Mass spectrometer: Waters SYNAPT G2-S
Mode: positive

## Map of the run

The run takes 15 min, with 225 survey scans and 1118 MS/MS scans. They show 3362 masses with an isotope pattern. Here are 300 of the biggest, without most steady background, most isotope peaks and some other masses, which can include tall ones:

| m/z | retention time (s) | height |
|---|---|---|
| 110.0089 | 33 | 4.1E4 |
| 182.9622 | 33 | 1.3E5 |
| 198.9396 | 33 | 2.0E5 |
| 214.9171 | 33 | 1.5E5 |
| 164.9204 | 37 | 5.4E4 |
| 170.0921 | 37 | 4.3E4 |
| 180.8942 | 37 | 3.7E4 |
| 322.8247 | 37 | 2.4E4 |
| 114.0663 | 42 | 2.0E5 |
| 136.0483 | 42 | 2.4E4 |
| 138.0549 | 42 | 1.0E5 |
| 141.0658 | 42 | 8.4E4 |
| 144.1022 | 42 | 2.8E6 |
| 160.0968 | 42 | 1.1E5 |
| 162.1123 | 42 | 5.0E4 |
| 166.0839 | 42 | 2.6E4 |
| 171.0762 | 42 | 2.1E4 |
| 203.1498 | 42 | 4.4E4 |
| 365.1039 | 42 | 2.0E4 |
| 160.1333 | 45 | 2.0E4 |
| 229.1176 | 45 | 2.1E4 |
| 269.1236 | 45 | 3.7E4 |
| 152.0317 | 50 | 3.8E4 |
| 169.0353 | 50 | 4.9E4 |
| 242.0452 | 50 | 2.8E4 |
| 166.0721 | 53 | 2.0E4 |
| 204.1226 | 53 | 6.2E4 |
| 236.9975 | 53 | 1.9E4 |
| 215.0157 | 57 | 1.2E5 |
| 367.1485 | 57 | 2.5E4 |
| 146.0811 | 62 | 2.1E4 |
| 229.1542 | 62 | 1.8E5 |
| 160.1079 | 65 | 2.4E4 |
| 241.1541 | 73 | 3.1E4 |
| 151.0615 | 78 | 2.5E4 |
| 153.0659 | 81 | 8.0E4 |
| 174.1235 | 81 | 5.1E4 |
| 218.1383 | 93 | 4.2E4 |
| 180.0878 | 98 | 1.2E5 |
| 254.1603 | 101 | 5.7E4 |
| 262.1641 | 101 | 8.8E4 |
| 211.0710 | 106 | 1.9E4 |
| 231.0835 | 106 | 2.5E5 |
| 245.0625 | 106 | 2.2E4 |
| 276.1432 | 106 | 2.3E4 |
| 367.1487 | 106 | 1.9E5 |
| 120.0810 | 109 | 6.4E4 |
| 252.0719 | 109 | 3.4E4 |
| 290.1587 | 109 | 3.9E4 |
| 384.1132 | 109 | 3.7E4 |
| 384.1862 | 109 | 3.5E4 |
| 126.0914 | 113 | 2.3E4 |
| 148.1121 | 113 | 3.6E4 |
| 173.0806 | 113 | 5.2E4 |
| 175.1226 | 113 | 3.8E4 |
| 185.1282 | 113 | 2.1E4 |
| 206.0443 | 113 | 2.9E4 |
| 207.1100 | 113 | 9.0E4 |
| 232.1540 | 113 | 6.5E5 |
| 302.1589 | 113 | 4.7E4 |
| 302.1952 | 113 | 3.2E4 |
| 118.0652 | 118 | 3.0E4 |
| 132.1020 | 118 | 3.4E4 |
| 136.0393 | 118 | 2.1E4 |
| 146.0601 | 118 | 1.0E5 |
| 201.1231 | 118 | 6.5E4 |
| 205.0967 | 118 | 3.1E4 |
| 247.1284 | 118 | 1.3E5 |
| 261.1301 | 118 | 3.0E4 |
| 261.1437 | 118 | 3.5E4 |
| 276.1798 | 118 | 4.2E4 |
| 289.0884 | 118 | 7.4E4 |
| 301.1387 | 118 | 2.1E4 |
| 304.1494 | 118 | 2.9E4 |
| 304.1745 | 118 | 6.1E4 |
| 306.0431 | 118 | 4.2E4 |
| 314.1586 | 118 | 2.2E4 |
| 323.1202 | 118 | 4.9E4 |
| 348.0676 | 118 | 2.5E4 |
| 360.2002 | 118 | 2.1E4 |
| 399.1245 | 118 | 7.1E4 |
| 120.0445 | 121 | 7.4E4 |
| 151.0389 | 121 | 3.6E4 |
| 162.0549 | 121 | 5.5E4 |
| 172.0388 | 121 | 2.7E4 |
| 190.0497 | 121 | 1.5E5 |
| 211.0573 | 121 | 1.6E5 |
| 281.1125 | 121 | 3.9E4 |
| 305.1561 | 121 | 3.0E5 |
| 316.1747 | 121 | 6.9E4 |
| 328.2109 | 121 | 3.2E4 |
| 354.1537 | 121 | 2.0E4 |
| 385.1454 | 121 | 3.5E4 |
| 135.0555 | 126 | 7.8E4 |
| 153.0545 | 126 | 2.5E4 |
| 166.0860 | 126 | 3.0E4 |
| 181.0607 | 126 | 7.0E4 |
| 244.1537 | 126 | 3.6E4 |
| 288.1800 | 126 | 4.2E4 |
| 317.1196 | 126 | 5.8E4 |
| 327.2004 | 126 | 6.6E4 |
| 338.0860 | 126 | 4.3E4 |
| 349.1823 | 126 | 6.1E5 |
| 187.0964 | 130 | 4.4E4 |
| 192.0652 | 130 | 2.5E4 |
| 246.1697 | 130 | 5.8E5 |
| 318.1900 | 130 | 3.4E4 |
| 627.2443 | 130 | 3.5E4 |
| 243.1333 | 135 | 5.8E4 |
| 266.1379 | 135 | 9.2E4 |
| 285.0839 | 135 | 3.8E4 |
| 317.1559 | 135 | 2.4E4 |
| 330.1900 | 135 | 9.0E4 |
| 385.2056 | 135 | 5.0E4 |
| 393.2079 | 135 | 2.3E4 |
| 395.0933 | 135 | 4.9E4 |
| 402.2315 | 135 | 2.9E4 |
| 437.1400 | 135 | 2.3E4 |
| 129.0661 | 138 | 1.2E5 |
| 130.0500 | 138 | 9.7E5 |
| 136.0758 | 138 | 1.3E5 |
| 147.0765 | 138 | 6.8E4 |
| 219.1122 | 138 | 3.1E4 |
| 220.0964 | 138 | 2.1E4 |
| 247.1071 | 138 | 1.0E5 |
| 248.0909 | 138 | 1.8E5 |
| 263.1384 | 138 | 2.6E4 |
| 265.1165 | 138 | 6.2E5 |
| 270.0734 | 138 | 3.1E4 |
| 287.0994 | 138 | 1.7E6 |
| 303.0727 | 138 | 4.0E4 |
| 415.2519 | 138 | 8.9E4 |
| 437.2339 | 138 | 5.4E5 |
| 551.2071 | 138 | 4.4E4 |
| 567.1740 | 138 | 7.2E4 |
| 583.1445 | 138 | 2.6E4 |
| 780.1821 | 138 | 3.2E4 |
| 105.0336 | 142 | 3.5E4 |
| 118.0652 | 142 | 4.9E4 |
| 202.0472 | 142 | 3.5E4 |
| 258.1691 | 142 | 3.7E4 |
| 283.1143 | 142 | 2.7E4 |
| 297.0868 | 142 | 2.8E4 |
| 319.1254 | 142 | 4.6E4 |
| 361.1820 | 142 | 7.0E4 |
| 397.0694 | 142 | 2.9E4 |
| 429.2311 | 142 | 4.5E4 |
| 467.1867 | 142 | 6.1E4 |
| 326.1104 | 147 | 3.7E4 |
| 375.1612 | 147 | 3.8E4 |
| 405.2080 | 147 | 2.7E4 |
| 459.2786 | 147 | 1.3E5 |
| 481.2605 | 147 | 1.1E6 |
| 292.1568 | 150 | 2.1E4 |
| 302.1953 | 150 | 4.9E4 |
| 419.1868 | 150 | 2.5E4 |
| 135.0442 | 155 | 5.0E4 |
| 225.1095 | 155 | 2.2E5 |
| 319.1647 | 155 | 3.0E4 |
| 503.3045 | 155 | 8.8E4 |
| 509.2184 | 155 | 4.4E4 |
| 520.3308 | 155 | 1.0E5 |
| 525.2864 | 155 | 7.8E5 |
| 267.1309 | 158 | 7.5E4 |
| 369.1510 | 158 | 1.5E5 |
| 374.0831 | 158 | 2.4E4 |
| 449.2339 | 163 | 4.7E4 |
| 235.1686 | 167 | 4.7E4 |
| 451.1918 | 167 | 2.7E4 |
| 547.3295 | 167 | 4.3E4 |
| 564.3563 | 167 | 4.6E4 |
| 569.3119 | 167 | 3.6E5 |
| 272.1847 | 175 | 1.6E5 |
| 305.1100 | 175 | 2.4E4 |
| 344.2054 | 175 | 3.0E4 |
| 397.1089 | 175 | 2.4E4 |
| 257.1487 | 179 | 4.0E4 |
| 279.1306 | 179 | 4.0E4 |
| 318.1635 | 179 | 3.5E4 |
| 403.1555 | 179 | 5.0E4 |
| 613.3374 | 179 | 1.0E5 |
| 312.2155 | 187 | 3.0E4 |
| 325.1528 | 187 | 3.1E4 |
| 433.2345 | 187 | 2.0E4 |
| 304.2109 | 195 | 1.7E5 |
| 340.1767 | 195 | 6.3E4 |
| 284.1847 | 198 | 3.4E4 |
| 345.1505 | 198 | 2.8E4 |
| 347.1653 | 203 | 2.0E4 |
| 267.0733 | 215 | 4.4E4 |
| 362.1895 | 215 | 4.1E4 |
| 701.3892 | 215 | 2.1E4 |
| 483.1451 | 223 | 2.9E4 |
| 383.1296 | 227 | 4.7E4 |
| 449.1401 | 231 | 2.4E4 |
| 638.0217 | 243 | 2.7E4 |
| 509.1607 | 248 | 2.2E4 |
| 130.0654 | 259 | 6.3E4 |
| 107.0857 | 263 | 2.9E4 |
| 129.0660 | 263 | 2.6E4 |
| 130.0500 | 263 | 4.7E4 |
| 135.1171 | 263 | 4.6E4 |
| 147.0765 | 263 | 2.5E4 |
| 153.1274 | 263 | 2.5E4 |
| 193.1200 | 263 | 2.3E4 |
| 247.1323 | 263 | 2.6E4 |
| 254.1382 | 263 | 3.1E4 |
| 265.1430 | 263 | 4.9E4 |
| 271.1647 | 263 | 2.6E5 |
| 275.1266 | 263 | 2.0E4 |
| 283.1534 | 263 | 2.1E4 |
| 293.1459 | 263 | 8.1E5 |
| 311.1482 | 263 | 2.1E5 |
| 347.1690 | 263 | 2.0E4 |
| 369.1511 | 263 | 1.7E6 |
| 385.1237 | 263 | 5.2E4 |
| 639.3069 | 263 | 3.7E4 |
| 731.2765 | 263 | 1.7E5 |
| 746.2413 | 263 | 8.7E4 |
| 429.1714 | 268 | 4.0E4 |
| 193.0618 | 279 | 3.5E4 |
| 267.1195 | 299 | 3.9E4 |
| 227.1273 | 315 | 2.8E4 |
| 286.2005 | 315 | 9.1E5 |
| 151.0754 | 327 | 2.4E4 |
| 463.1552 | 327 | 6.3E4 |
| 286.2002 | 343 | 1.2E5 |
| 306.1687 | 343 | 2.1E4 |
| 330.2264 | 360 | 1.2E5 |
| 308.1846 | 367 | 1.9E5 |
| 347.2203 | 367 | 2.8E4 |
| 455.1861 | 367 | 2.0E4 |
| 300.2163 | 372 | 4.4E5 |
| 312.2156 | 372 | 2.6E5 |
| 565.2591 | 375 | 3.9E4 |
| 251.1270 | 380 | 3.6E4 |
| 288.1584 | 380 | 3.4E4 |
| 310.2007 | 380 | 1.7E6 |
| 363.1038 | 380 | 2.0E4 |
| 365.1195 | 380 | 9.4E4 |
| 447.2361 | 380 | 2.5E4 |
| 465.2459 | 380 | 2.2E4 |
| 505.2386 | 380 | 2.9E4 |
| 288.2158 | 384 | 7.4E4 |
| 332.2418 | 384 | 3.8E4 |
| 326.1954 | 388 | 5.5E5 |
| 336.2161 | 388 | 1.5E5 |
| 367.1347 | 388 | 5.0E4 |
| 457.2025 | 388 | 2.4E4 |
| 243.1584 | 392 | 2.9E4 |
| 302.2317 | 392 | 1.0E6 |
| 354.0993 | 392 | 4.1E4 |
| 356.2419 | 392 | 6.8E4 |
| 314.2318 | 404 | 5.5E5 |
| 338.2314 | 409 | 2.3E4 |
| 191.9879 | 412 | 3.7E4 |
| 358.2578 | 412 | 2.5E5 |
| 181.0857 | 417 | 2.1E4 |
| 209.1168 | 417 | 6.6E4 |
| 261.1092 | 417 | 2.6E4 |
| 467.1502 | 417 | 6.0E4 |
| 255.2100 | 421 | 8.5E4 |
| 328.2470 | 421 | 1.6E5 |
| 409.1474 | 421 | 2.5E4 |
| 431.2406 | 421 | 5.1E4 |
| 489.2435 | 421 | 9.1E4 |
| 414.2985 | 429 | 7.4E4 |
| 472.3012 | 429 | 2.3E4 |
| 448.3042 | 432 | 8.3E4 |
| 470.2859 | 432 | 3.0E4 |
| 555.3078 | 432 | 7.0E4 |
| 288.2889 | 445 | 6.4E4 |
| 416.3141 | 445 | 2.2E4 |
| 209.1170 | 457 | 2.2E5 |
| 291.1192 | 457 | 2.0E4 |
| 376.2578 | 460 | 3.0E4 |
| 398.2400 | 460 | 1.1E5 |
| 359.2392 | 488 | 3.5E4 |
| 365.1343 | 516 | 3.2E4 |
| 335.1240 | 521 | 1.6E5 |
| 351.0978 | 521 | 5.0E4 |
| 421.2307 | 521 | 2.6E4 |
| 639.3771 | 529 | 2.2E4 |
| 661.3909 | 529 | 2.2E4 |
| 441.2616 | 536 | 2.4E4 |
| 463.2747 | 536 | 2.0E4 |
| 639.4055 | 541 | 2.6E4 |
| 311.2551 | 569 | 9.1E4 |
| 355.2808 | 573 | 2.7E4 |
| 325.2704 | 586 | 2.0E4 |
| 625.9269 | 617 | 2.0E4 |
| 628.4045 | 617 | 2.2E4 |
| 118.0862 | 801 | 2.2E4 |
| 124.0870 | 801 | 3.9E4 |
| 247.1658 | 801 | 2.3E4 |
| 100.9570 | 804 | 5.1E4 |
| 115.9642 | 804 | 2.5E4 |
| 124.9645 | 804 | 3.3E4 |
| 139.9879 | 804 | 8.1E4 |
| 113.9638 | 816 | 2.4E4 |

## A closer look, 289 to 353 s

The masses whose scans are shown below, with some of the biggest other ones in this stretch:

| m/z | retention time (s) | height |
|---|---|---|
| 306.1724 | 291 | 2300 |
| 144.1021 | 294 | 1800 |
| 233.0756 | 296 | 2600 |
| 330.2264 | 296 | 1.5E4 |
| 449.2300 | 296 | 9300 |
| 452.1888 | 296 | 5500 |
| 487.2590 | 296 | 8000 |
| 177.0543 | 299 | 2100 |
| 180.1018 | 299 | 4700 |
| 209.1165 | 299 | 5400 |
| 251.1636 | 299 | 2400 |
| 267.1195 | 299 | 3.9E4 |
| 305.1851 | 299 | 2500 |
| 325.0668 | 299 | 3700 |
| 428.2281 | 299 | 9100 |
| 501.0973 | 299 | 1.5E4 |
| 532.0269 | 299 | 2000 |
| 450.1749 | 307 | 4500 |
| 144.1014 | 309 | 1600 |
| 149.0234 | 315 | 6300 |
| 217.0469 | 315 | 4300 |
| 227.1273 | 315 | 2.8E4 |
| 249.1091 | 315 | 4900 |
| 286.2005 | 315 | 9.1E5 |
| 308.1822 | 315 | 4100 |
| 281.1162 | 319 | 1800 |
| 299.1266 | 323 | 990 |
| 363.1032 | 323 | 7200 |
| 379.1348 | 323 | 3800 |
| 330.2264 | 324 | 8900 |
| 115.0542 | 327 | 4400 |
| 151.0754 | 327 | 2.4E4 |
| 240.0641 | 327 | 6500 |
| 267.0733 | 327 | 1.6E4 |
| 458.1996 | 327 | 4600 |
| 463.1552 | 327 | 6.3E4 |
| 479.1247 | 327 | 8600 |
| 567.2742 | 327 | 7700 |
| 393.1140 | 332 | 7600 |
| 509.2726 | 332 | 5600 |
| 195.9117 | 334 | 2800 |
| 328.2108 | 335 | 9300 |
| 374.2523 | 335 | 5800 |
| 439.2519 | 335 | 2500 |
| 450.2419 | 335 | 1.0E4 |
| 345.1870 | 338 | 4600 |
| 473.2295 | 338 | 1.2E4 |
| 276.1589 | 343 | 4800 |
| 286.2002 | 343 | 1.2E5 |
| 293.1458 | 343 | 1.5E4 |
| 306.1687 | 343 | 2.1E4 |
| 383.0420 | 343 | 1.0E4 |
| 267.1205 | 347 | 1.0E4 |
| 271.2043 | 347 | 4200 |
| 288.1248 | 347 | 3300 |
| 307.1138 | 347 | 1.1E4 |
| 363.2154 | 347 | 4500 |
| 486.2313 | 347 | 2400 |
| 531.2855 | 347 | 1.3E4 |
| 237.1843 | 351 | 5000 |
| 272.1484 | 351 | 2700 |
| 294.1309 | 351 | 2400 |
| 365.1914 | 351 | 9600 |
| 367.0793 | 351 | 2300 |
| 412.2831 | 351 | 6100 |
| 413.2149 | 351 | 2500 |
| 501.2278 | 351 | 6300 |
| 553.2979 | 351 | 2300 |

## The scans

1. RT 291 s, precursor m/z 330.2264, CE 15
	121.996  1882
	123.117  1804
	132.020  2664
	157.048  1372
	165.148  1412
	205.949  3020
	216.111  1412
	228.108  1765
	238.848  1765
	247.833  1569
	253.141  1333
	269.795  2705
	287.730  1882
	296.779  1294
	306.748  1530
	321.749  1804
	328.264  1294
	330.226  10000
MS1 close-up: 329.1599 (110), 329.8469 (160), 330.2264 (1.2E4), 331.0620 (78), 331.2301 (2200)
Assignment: Ion formula probably C17H32NO5+. This scan alone may not settle the call. Much of the strong signal is not assigned to this ion.

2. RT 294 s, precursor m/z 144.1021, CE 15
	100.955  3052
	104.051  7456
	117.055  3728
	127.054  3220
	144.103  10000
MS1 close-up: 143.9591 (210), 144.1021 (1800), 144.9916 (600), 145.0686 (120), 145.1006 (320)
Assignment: Ion formula probably C7H14NO2+. Much of the strong signal is not assigned to this ion.

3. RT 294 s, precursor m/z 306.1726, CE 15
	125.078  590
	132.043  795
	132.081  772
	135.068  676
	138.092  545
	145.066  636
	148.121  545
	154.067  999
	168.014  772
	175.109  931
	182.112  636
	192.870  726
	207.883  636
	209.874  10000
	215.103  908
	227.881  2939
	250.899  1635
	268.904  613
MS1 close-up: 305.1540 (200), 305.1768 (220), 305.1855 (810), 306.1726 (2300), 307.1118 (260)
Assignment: Ion formula probably C17H24NO4+. This scan alone may not settle the call. Much of the strong signal is not assigned to this ion.

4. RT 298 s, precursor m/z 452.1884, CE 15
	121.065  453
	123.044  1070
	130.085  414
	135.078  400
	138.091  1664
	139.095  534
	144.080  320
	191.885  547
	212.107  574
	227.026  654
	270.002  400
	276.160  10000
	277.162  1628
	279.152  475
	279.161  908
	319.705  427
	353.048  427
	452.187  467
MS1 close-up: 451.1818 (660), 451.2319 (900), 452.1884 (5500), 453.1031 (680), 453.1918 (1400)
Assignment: C22H30NO9+; most likely C22H29NO9 as [M+H]+. No structure assigned. Confidence 0.87. Likely class: Organooxygen compounds. This scan alone may not settle the call.
Peaks: 452.187: C22H30NO9+ precursor; 279.161: C16H23O4+ (C6H7NO5 lost); 276.160: C16H22NO3+ (C6H8O6 lost); 212.107: C14H14NO+; 138.091: C8H12NO+; 130.085: C6H12NO2+; 123.044: C7H7O2+; 121.065: C8H9O+

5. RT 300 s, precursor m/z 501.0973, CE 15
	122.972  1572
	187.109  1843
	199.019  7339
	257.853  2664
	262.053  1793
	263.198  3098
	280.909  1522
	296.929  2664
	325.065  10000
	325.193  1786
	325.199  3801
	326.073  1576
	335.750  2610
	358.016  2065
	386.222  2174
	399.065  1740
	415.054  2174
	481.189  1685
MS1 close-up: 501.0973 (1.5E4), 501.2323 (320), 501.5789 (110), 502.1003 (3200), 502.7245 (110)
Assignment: The ion is C22H22NaO12+. This scan alone may not settle the call. Much of the strong signal is not assigned to this ion.

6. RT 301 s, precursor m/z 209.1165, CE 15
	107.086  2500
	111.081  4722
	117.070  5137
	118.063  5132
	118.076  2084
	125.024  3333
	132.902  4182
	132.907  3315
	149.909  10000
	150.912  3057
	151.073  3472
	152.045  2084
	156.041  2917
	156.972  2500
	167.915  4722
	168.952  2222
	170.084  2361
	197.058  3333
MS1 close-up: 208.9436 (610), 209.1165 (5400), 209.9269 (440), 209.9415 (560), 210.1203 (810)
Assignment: The ion is C12H17O3+. This scan alone may not settle the call. Much of the strong signal is not assigned to this ion.

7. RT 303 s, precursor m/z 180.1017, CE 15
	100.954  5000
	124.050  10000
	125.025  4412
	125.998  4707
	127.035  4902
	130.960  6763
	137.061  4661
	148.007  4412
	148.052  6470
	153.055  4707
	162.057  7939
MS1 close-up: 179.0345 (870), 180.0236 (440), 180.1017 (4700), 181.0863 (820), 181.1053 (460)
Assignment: Ion formula probably C10H14NO2+. Much of the strong signal is not assigned to this ion.

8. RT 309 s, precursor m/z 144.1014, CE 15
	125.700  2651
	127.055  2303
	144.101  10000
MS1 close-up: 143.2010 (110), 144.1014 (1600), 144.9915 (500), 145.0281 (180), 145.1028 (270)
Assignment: The ion is C7H14NO2+. This scan alone may not settle the call.

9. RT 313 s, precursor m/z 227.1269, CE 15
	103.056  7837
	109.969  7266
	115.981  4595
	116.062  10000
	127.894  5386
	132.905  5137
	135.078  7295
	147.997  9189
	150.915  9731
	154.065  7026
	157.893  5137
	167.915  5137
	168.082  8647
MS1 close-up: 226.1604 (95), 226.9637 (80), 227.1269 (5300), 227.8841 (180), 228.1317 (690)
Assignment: Ion formula probably C12H19O4+. May be an in-source fragment. Much of the strong signal is not assigned to this ion.

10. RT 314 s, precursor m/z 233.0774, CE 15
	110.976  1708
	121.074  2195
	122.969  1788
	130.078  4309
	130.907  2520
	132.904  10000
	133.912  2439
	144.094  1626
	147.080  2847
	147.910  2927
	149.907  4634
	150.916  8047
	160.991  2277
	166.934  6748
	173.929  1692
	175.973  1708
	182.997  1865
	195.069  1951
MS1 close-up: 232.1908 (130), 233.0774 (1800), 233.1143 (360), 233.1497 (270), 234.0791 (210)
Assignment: Likely inorganic or metal-containing ion. This scan alone may not settle the call. Confidence 0.78.

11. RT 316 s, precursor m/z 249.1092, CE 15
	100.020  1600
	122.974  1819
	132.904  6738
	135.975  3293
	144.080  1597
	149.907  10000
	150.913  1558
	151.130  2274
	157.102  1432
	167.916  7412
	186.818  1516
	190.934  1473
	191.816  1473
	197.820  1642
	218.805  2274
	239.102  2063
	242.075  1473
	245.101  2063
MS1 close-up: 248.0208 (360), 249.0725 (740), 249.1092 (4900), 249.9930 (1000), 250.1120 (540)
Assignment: Unknown.

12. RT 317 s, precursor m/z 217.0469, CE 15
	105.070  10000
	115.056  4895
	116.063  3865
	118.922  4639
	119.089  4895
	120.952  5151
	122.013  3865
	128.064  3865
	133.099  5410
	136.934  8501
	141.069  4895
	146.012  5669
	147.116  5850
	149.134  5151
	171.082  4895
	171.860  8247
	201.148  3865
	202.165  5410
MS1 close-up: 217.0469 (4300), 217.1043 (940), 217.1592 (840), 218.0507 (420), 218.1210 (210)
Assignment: Ion formula probably C10H10NaO4+. This ion alone may not settle the call. Much of the strong signal is not assigned to this ion.

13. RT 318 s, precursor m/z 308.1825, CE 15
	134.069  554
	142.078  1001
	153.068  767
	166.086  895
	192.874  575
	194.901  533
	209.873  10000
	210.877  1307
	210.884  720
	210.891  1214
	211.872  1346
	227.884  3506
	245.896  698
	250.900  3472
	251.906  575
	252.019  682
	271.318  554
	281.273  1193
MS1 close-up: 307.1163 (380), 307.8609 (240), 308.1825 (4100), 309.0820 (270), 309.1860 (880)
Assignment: Ion formula probably C15H27NNaO4+. This ion alone may not settle the call. Much of the strong signal is not assigned to this ion.

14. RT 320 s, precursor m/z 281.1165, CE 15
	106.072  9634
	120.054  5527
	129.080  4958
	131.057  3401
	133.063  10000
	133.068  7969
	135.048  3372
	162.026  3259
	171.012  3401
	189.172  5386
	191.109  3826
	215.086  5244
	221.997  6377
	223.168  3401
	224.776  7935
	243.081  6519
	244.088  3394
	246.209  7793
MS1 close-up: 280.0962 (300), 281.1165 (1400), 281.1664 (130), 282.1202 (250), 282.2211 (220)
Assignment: The ion is C18H17O3+. This scan alone may not settle the call. Much of the strong signal is not assigned to this ion.

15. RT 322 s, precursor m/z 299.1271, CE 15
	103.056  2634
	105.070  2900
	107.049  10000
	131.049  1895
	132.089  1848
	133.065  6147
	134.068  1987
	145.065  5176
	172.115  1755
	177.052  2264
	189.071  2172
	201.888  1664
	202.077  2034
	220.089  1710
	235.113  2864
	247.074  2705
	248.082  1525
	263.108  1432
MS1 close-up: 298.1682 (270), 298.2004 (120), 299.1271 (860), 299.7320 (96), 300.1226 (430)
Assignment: [M+H]+ of C18H18O4, probably Enterolactone, O=C1OCC(Cc2cccc(O)c2)C1Cc1cccc(O)c1. Confidence 0.78. Likely class: Furanoid lignans. The spectrum may be mixed.
Peaks: 263.108: C18H15O2+ (2 H2O lost); 247.074: C17H11O2+; 235.113: C17H15O+ (CH2O2 + H2O lost); 189.071: C15H9+; 145.065: C10H9O+ (C8H10O3 lost); 133.065: C9H9O+ (C9H10O3 lost); 131.049: C9H7O+ (C9H12O3 lost); 107.049: C7H7O+ (*Cc1cccc(O)c1); 105.070: C8H9+ (C10H10O4 lost)
Possible structures for C18H18O4 [M+H]+ (probability): Enterolactone, O=C1OCC(Cc2cccc(O)c2)C1Cc1cccc(O)c1: 0.78; 4,5-bis[(3-hydroxyphenyl)methyl]oxolan-3-one, O=C1COC(Cc2cccc(O)c2)C1Cc1cccc(O)c1: 0.05; none of these: 0.17

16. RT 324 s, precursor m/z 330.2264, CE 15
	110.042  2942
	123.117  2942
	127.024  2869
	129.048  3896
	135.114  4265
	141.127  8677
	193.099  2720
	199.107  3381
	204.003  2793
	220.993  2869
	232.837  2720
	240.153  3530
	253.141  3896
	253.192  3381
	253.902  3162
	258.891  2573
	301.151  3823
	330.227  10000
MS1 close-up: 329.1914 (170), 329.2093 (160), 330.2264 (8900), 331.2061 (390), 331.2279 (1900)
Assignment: Ion formula probably C17H32NO5+. This scan alone may not settle the call. Much of the strong signal is not assigned to this ion.

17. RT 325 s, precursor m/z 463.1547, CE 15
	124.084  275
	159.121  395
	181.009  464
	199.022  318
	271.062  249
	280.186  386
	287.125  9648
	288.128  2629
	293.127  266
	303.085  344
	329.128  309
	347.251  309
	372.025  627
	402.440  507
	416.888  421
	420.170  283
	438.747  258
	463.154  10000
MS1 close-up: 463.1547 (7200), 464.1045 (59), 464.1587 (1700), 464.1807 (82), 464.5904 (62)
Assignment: Ion formula probably C21H28NaO10+. This scan alone may not settle the call. Confidence 0.80.
Peaks: 463.154: C21H28NaO10+ precursor; 287.125: C15H20NaO4+ (C6H8O6 lost)

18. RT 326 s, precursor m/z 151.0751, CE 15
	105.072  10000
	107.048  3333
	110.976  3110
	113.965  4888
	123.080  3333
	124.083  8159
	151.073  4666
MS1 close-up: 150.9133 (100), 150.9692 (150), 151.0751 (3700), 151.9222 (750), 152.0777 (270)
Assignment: Ion formula probably C9H11O2+.

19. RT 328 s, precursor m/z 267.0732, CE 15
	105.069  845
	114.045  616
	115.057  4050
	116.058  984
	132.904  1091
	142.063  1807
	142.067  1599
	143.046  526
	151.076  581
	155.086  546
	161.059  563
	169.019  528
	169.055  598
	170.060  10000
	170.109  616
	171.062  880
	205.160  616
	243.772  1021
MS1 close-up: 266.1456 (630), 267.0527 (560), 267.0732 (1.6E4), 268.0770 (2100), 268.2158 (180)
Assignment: Ion formula probably C13H12N2NaO3+. This scan alone may not settle the call. Confidence 0.76.
Peaks: 170.060: C11H8NO+ (C2H4NNaO2 lost); 161.059: C10H9O2+ (C3H3N2NaO lost); 155.086: C12H11+ (CHN2NaO3 lost); 151.076: C9H11O2+ (C4HN2NaO lost); 142.063: C8H9NNa+ (C5H3NO3 lost); 105.069: C8H9+ (C5H3N2NaO3 lost)
Possible structures for C13H12N2O3 [M+Na]+ (probability): 2-[3-(1H-indol-2-yl)prop-2-enoylamino]acetic acid, O=C(O)CNC(=O)C=Cc1cc2ccccc2[nH]1: 0.11; Indolyl-3-acryloylglycine, O=C(O)CNC(=O)C=Cc1c[nH]c2ccccc12: 0.04; none of these: 0.85

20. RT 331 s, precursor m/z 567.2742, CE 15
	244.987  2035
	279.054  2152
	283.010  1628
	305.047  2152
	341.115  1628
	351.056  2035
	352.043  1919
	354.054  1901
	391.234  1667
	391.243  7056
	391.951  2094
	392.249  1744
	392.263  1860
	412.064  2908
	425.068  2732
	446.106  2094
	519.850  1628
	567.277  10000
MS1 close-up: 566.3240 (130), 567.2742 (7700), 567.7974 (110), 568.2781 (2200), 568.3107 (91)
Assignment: Ion formula probably C27H44NaO11+. This scan alone may not settle the call. Much of the strong signal is not assigned to this ion.

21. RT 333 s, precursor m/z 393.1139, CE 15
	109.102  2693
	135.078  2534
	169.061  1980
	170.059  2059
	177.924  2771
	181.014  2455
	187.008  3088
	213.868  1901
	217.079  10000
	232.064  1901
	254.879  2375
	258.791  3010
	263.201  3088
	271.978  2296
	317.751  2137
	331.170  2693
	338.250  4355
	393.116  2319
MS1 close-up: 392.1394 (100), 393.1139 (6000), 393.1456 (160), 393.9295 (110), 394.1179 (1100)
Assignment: Fragments with one fitting formula: 109.102 C8H13+.

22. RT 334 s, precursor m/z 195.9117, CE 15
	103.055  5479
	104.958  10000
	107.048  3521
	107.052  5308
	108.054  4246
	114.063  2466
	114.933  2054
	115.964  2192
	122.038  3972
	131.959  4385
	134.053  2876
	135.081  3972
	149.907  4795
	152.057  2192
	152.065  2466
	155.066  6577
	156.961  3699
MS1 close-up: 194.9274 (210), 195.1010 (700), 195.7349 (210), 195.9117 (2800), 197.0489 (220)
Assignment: Neutral losses: CH2O2 to 149.907.

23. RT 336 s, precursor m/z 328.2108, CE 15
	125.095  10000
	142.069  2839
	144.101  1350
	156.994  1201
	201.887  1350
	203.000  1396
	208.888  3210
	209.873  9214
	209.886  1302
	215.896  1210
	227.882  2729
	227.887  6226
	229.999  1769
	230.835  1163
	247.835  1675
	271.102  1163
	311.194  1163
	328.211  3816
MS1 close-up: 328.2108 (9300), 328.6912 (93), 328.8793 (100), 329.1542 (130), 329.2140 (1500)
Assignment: Ion formula probably C17H30NO5+. This ion alone may not settle the call. Much of the strong signal is not assigned to this ion.

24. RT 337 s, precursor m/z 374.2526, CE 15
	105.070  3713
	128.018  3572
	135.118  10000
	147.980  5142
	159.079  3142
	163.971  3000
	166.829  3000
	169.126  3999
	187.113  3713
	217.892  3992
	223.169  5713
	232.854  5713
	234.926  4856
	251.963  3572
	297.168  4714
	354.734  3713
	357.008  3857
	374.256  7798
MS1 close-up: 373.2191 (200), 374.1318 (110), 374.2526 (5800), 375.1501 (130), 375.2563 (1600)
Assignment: Ion formula probably C19H36NO6+. This scan alone may not settle the call. Much of the strong signal is not assigned to this ion.

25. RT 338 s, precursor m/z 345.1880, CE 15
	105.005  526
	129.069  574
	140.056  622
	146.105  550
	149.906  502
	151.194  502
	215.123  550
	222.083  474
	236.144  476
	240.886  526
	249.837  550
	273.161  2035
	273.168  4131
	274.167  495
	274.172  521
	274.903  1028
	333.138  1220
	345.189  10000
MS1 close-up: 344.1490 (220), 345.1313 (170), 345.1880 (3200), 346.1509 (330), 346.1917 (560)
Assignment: The ion is C15H30NaO7+. This scan alone may not settle the call.

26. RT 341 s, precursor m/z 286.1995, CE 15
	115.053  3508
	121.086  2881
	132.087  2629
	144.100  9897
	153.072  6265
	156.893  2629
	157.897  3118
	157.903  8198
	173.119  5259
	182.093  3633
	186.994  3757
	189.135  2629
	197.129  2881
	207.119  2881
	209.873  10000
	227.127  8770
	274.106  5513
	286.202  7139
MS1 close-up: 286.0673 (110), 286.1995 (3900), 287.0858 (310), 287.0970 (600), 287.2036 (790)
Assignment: Ion formula probably C15H28NO4+. This scan alone may not settle the call. Much of the strong signal is not assigned to this ion.

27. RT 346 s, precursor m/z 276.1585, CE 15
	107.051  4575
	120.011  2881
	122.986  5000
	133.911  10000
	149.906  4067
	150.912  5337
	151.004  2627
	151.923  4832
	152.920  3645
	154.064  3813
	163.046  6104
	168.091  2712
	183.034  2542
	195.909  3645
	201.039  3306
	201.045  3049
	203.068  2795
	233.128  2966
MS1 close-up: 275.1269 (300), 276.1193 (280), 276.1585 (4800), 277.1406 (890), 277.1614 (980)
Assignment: The ion is C16H22NO3+. This scan alone may not settle the call. Much of the strong signal is not assigned to this ion.

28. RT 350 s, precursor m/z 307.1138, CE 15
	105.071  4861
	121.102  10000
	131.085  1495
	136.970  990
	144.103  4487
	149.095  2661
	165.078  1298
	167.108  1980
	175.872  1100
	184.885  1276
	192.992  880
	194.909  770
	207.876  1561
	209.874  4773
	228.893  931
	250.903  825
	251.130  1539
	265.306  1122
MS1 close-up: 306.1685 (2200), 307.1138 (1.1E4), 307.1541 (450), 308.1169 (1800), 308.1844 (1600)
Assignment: Fragments with one fitting formula: 167.108 C10H15O2+, 144.103 C7H14NO2+, 121.102 C9H13+, 105.071 C8H9+.

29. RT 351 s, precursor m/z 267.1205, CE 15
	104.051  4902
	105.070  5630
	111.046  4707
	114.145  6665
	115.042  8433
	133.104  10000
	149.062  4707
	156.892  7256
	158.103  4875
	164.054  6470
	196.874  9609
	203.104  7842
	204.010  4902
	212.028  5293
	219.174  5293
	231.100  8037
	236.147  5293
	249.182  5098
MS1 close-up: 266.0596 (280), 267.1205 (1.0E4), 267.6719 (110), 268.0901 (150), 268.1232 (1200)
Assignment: Ion formula probably C14H19O5+. This scan alone may not settle the call. Much of the strong signal is not assigned to this ion.

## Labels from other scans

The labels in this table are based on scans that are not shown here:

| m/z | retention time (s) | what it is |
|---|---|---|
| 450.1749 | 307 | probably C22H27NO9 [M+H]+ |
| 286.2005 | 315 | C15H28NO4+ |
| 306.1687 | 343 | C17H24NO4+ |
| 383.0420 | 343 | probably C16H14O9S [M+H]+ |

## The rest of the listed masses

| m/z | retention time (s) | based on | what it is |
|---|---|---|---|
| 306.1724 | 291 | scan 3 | tentatively C17H24NO4+ (the spectrum may be mixed) |
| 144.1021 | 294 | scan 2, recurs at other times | tentatively C7H14NO2+ (the spectrum may be mixed) (perhaps background, or a peak's tail) |
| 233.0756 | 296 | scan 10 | probably an inorganic or metal-containing ion |
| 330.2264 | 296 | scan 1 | tentatively C17H32NO5+ (the spectrum may be mixed) |
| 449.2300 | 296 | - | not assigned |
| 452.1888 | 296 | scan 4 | probably C22H29NO9 [M+H]+ |
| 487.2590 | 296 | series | likely an ethoxylated polymer, one of a series with steps of C2H4O |
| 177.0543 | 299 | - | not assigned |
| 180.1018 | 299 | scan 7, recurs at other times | tentatively C10H14NO2+ (the spectrum may be mixed) (perhaps background, or a peak's tail) |
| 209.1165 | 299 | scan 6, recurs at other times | probably C12H17O3+ (the spectrum may be mixed) (perhaps background, or a peak's tail) |
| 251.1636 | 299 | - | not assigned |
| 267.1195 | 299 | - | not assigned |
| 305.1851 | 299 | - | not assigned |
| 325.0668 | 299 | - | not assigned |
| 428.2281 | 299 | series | likely an ethoxylated polymer, one of a series with steps of C2H4O |
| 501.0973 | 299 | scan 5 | probably C22H22NaO12+ (the spectrum may be mixed) |
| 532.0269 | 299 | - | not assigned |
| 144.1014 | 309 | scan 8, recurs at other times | probably C7H14NO2+ (perhaps background, or a peak's tail) |
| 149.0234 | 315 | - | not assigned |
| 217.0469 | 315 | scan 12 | tentatively C10H10NaO4+ (the spectrum may be mixed) |
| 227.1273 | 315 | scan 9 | tentatively C12H19O4+ (the spectrum may be mixed) |
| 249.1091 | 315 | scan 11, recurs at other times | not assigned (perhaps background, or a peak's tail) |
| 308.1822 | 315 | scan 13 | tentatively C15H27NNaO4+ (the spectrum may be mixed) |
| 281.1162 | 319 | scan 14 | probably C18H17O3+ (the spectrum may be mixed) |
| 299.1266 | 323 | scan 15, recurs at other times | likely Enterolactone, C18H18O4 [M+H]+ (the spectrum may be mixed) (perhaps background, or a peak's tail) |
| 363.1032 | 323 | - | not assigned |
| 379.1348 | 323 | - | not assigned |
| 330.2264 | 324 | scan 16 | tentatively C17H32NO5+ (the spectrum may be mixed) |
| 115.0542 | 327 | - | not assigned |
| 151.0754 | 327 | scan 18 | tentatively C9H11O2+ |
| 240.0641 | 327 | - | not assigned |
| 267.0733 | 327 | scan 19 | tentatively C13H12N2NaO3+ |
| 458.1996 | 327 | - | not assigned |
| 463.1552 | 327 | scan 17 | tentatively C21H28NaO10+ |
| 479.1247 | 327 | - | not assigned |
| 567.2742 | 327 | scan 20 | tentatively C27H44NaO11+ (the spectrum may be mixed) |
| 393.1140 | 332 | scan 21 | not assigned |
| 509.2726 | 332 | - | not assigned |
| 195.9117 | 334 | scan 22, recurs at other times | not assigned (perhaps background, or a peak's tail) |
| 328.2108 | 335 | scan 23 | tentatively C17H30NO5+ (the spectrum may be mixed) |
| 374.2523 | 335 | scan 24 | tentatively C19H36NO6+ (the spectrum may be mixed) |
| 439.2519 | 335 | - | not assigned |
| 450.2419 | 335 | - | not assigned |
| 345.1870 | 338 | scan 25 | probably C15H30NaO7+ |
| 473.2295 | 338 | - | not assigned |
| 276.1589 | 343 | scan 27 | probably C16H22NO3+ (the spectrum may be mixed) |
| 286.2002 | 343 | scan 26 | tentatively C15H28NO4+ (the spectrum may be mixed) |
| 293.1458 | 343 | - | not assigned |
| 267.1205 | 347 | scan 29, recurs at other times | tentatively C14H19O5+ (the spectrum may be mixed) (perhaps background, or a peak's tail) |
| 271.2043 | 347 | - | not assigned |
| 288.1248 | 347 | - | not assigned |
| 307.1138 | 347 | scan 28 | not assigned |
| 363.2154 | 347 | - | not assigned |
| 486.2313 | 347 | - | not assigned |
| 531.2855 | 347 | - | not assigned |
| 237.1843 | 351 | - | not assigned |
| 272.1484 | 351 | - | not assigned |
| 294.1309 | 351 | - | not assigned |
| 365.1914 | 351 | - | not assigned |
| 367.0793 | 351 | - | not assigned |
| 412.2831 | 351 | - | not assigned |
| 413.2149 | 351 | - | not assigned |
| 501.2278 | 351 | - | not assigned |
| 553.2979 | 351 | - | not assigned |